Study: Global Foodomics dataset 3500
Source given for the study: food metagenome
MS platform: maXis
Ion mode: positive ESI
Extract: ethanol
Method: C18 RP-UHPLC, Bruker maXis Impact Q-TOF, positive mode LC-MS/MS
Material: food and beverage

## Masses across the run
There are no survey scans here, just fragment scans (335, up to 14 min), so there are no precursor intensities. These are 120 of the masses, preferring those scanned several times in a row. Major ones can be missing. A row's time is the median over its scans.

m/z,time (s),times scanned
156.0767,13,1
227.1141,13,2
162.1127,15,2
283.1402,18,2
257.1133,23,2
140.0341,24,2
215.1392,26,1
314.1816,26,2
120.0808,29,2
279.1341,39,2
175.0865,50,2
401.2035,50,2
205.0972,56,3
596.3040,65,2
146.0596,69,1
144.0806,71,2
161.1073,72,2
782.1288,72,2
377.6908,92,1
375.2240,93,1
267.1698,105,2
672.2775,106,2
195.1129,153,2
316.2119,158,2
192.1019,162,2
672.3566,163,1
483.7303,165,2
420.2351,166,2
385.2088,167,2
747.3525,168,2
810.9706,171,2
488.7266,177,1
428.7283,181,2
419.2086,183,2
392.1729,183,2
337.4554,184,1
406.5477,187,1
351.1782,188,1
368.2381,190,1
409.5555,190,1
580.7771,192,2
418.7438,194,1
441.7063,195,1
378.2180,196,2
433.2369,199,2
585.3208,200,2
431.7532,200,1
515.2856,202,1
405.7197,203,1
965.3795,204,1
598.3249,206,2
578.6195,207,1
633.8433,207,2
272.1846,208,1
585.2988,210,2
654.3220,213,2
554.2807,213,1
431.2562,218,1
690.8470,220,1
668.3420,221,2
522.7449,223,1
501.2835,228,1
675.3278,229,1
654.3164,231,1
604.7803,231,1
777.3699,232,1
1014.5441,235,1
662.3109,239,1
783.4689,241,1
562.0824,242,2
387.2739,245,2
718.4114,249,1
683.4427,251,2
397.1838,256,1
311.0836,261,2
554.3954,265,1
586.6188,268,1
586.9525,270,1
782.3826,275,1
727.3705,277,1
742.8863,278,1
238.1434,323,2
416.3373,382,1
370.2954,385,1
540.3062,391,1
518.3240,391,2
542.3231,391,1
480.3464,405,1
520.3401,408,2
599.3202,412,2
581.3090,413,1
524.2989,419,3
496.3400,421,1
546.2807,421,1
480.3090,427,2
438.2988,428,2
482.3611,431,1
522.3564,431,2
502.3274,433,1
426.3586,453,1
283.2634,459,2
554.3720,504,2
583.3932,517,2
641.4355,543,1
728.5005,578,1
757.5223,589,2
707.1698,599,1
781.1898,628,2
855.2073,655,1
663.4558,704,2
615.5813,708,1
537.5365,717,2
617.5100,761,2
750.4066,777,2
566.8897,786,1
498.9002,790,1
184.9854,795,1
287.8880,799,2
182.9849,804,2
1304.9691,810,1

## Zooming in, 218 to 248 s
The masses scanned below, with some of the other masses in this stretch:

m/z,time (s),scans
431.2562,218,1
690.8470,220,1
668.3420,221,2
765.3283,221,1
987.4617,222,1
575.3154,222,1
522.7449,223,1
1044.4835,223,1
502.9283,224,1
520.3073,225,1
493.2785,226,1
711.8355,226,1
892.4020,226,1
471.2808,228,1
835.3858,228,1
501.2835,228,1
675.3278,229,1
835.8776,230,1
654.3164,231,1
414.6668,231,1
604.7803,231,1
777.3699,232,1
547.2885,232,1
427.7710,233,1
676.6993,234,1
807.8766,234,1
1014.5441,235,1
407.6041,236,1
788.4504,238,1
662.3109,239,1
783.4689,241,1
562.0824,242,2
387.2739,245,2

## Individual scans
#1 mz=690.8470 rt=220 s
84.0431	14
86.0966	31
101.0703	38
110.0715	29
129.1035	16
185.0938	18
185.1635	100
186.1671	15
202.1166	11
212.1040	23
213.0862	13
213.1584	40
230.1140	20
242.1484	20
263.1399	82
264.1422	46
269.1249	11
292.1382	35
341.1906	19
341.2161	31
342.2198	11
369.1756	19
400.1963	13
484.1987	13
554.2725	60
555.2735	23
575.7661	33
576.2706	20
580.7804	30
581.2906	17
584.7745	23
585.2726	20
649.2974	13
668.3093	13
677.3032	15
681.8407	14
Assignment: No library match. No confident formula. Fragments with one fitting formula: 101.0703 C4H9N2O+, 86.0966 C5H12N+. Often a marker: 86.0966 (leucine or isoleucine immonium); isomers are possible.

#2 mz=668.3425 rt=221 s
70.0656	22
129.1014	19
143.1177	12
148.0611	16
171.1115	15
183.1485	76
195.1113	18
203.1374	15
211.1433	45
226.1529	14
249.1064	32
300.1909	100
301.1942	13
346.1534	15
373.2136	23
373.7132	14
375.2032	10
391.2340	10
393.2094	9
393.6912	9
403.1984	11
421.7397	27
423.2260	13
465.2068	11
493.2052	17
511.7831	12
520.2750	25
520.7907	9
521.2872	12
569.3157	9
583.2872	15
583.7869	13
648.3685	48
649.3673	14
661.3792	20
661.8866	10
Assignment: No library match. No confident formula. Fragments with one fitting formula: 70.0656 C4H8N+. Often a marker: 70.0656 (proline immonium); isomers are possible.

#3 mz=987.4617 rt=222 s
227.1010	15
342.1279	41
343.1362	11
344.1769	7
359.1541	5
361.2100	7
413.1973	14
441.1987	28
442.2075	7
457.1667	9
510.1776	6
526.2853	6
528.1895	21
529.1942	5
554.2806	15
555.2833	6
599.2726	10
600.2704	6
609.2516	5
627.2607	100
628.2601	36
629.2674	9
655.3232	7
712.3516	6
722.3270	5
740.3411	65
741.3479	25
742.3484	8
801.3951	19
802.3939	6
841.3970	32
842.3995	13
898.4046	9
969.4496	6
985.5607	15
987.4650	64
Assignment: Best ion formula, uncertain: C42H76NaO24+. Another ion of the same compound would help confirm this. (p = 0.59)

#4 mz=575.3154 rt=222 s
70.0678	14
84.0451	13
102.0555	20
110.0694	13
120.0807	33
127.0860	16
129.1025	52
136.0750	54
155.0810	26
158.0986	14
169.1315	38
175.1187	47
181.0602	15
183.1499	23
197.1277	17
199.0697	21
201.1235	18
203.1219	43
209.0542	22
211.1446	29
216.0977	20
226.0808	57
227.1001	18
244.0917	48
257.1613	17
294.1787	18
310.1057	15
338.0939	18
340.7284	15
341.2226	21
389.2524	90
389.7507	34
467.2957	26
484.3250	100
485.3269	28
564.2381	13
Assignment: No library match. No confident formula. Fragments with one fitting formula: 120.0807 C8H10N+, 102.0555 C4H8NO2+, 84.0451 C4H6NO+. Often a marker: 120.0807 (phenylalanine immonium); isomers are possible.

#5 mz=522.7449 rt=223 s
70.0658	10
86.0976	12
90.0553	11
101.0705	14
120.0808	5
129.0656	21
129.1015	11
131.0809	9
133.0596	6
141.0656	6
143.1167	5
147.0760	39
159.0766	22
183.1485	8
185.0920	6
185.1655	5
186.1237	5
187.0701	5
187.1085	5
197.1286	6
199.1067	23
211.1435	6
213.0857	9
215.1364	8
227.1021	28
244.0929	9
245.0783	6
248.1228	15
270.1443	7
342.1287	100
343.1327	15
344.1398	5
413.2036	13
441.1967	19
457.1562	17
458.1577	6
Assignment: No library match. No confident formula. Fragments with one fitting formula: 159.0766 C6H11N2O3+, 147.0760 C5H11N2O3+, 129.0656 C5H9N2O2+, 101.0705 C4H9N2O+, 90.0553 C3H8NO2+.

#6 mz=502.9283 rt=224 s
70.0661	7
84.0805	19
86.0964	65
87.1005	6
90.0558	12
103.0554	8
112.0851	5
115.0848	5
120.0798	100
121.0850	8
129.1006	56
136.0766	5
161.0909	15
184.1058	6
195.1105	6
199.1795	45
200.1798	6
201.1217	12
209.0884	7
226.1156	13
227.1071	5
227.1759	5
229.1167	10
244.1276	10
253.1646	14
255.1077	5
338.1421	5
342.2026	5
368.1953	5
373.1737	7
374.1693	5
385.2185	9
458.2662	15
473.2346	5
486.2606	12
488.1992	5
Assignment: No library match. No confident formula. Fragments with one fitting formula: 90.0558 C3H8NO2+, 86.0964 C5H12N+, 84.0805 C5H10N+, 70.0661 C4H8N+. Often a marker: 86.0964 (leucine or isoleucine immonium), 84.0805 (lysine or pipecolate immonium); isomers are possible.

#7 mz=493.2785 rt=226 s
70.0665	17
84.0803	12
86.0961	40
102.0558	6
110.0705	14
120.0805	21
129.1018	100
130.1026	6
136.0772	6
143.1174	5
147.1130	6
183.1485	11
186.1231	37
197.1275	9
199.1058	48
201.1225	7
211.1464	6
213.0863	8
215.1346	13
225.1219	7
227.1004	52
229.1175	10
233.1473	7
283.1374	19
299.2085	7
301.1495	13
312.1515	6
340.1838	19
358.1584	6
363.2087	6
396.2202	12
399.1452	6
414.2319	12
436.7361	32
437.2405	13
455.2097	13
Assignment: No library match. No confident formula. Fragments with one fitting formula: 147.1130 C6H15N2O2+, 120.0805 C8H10N+, 102.0558 C4H8NO2+, 86.0961 C5H12N+, 84.0803 C5H10N+. Often a marker: 120.0805 (phenylalanine immonium), 86.0961 (leucine or isoleucine immonium); isomers are possible.

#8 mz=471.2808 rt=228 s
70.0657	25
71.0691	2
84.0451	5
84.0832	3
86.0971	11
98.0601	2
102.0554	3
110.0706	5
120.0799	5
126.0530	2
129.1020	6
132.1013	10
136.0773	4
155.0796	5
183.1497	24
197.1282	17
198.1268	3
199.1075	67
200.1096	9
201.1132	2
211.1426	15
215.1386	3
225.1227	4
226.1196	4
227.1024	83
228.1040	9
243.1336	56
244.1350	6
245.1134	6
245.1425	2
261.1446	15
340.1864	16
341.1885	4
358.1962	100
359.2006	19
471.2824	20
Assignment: Assigned ions: 358.1962 C16H28N3O6+, 227.1024 C10H15N2O4+. Likely formula C22H38N4O7 ([M+H]+, ion C22H39N4O7+). (p = 0.99)

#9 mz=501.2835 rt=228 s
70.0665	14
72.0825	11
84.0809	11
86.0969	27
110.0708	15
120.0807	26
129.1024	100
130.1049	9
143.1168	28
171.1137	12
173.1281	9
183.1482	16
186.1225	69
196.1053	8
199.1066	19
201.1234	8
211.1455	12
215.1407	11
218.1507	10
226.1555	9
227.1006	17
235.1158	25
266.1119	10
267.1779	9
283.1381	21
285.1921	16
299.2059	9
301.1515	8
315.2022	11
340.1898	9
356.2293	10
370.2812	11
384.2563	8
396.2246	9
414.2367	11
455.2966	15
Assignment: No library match. No confident formula. Fragments with one fitting formula: 120.0807 C8H10N+, 110.0708 C5H8N3+, 86.0969 C5H12N+, 84.0809 C5H10N+. Often a marker: 120.0807 (phenylalanine immonium), 110.0708 (histidine immonium), 86.0969 (leucine or isoleucine immonium); isomers are possible.

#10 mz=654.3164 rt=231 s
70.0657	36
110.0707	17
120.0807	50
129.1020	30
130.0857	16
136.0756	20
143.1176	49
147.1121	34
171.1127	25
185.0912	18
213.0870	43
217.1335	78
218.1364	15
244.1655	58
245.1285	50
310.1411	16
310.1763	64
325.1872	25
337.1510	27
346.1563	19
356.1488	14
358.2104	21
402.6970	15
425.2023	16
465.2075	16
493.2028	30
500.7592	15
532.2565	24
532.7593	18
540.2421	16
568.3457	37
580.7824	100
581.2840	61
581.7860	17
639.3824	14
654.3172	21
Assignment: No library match. No confident formula. Fragments with one fitting formula: 147.1121 C6H15N2O2+, 120.0807 C8H10N+, 110.0707 C5H8N3+, 70.0657 C4H8N+. Often a marker: 120.0807 (phenylalanine immonium), 110.0707 (histidine immonium), 70.0657 (proline immonium); isomers are possible.

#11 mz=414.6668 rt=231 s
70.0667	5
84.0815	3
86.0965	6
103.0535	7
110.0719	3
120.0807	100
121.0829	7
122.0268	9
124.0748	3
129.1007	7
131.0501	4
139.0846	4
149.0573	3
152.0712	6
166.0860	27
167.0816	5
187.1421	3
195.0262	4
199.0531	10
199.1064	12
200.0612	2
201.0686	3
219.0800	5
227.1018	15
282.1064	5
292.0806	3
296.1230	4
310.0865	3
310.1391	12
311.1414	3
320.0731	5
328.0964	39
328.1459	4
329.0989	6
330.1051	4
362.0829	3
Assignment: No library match. No confident formula. Fragments with one fitting formula: 152.0712 C8H10NO2+, 120.0807 C8H10N+, 103.0535 C8H7+, 86.0965 C5H12N+. Often a marker: 120.0807 (phenylalanine immonium); isomers are possible.

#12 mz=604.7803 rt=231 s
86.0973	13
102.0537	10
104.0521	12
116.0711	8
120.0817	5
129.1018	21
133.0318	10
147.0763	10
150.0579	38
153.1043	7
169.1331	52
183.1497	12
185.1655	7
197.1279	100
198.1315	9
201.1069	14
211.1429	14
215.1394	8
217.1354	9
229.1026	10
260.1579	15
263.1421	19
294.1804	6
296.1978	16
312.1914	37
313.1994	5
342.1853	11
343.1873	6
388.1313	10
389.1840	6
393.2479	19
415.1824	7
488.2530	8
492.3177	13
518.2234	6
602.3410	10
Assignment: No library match. No confident formula. Fragments with one fitting formula: 147.0763 C5H11N2O3+, 116.0711 C5H10NO2+, 86.0973 C5H12N+.

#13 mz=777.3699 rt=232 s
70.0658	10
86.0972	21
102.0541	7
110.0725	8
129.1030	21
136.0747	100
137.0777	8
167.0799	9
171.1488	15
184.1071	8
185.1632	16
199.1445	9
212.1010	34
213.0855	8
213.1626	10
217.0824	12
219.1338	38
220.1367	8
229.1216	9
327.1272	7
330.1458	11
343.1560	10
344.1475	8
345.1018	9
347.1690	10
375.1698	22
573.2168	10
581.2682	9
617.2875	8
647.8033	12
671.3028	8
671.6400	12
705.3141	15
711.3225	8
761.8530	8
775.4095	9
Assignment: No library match. No confident formula. Fragments with one fitting formula: 86.0972 C5H12N+, 70.0658 C4H8N+. Often a marker: 86.0972 (leucine or isoleucine immonium); isomers are possible.

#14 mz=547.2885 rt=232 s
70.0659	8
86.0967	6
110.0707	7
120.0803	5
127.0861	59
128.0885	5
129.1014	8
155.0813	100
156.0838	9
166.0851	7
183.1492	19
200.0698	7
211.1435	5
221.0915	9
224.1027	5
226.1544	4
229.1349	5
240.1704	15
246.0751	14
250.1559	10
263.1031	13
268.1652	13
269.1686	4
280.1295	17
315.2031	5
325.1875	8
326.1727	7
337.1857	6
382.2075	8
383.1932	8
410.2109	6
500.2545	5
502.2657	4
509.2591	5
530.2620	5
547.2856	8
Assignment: Fragment formulas: 183.1492 C10H19N2O+, 155.0813 C7H11N2O2+, 127.0861 C6H11N2O+. Likely formula C26H38N6O7 ([M+H]+, ion C26H39N6O7+). (p = 0.91). Likely class: Polypeptides.
Chance of each structure for C26H38N6O7 [M+H]+:
  CC(C)CC(NC(=O)C1CCCN1C(=O)CN)C(=O)NC(CC(N)=O)C(=O)NC(Cc1ccccc1)C(=O)O (in silico) (0.15)
  none of these (0.85)

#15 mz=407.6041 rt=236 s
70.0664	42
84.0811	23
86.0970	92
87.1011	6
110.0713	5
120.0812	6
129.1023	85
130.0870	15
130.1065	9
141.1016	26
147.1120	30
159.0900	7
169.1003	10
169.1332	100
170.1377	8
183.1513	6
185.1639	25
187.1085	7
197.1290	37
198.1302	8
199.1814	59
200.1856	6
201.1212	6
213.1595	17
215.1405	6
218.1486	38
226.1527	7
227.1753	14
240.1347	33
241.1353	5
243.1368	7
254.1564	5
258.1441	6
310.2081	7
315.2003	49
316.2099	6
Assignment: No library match. No confident formula. Fragments with one fitting formula: 130.0870 C6H12NO2+, 120.0812 C8H10N+, 86.0970 C5H12N+, 84.0811 C5H10N+. Often a marker: 86.0970 (leucine or isoleucine immonium), 84.0811 (lysine or pipecolate immonium); isomers are possible.

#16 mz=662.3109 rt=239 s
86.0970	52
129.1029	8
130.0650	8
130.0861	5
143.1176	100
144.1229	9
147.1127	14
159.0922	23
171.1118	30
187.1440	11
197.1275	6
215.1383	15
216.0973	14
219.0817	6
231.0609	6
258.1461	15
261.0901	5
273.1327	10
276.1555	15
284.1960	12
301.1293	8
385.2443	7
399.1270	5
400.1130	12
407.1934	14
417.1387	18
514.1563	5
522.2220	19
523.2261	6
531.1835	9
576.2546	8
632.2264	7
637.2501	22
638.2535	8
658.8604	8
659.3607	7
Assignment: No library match. No confident formula. Fragments with one fitting formula: 159.0922 C10H11N2+, 147.1127 C6H15N2O2+, 130.0650 C9H8N+, 86.0970 C5H12N+. Often a marker: 159.0922 (tryptophan immonium), 86.0970 (leucine or isoleucine immonium); isomers are possible.

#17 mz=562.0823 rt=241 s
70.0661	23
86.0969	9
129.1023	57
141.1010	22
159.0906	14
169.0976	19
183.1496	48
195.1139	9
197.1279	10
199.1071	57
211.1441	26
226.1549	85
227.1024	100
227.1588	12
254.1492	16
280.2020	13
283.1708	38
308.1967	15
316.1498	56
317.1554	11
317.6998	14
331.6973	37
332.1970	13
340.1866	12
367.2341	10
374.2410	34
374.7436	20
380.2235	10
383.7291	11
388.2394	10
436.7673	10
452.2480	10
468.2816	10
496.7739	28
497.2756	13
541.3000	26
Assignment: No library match. No confident formula. Fragments with one fitting formula: 86.0969 C5H12N+, 70.0661 C4H8N+. Often a marker: 70.0661 (proline immonium); isomers are possible.

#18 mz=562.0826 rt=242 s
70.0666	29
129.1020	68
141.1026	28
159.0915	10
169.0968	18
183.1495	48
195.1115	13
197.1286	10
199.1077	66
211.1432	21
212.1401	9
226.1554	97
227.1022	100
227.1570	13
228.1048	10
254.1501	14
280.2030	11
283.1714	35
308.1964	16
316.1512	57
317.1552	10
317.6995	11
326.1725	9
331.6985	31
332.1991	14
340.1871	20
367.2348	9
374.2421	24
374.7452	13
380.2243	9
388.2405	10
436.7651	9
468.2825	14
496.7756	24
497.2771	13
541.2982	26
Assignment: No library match. No confident formula. Fragments with one fitting formula: 159.0915 C10H11N2+, 141.1026 C7H13N2O+.

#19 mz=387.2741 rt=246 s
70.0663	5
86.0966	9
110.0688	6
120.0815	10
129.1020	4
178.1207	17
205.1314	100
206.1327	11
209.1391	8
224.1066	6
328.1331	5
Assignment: Assigned ions: 205.1314 C10H18N2NaO+, 178.1207 C9H17NNaO+, 120.0815 C8H10N+. Best ion formula, uncertain: C20H36N4NaO2+. (p = 0.78)

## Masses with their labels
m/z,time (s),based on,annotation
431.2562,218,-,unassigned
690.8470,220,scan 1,unassigned
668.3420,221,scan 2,unassigned
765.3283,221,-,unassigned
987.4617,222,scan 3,tentatively C42H76NaO24+
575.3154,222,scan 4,unassigned
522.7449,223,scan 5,unassigned
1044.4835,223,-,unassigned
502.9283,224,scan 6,unassigned
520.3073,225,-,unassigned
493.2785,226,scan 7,unassigned
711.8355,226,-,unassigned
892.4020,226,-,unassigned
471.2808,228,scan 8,probably C22H38N4O7 [M+H]+
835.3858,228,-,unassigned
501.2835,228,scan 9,unassigned
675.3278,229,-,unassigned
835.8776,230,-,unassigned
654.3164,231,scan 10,unassigned
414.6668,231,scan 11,unassigned
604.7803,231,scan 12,unassigned
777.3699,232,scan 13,unassigned
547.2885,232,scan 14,probably C26H38N6O7 [M+H]+
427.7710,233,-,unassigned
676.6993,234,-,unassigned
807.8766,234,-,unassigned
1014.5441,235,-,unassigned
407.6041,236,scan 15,unassigned
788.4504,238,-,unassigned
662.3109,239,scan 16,unassigned
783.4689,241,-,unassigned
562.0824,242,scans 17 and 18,unassigned
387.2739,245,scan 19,tentatively C20H36N4NaO2+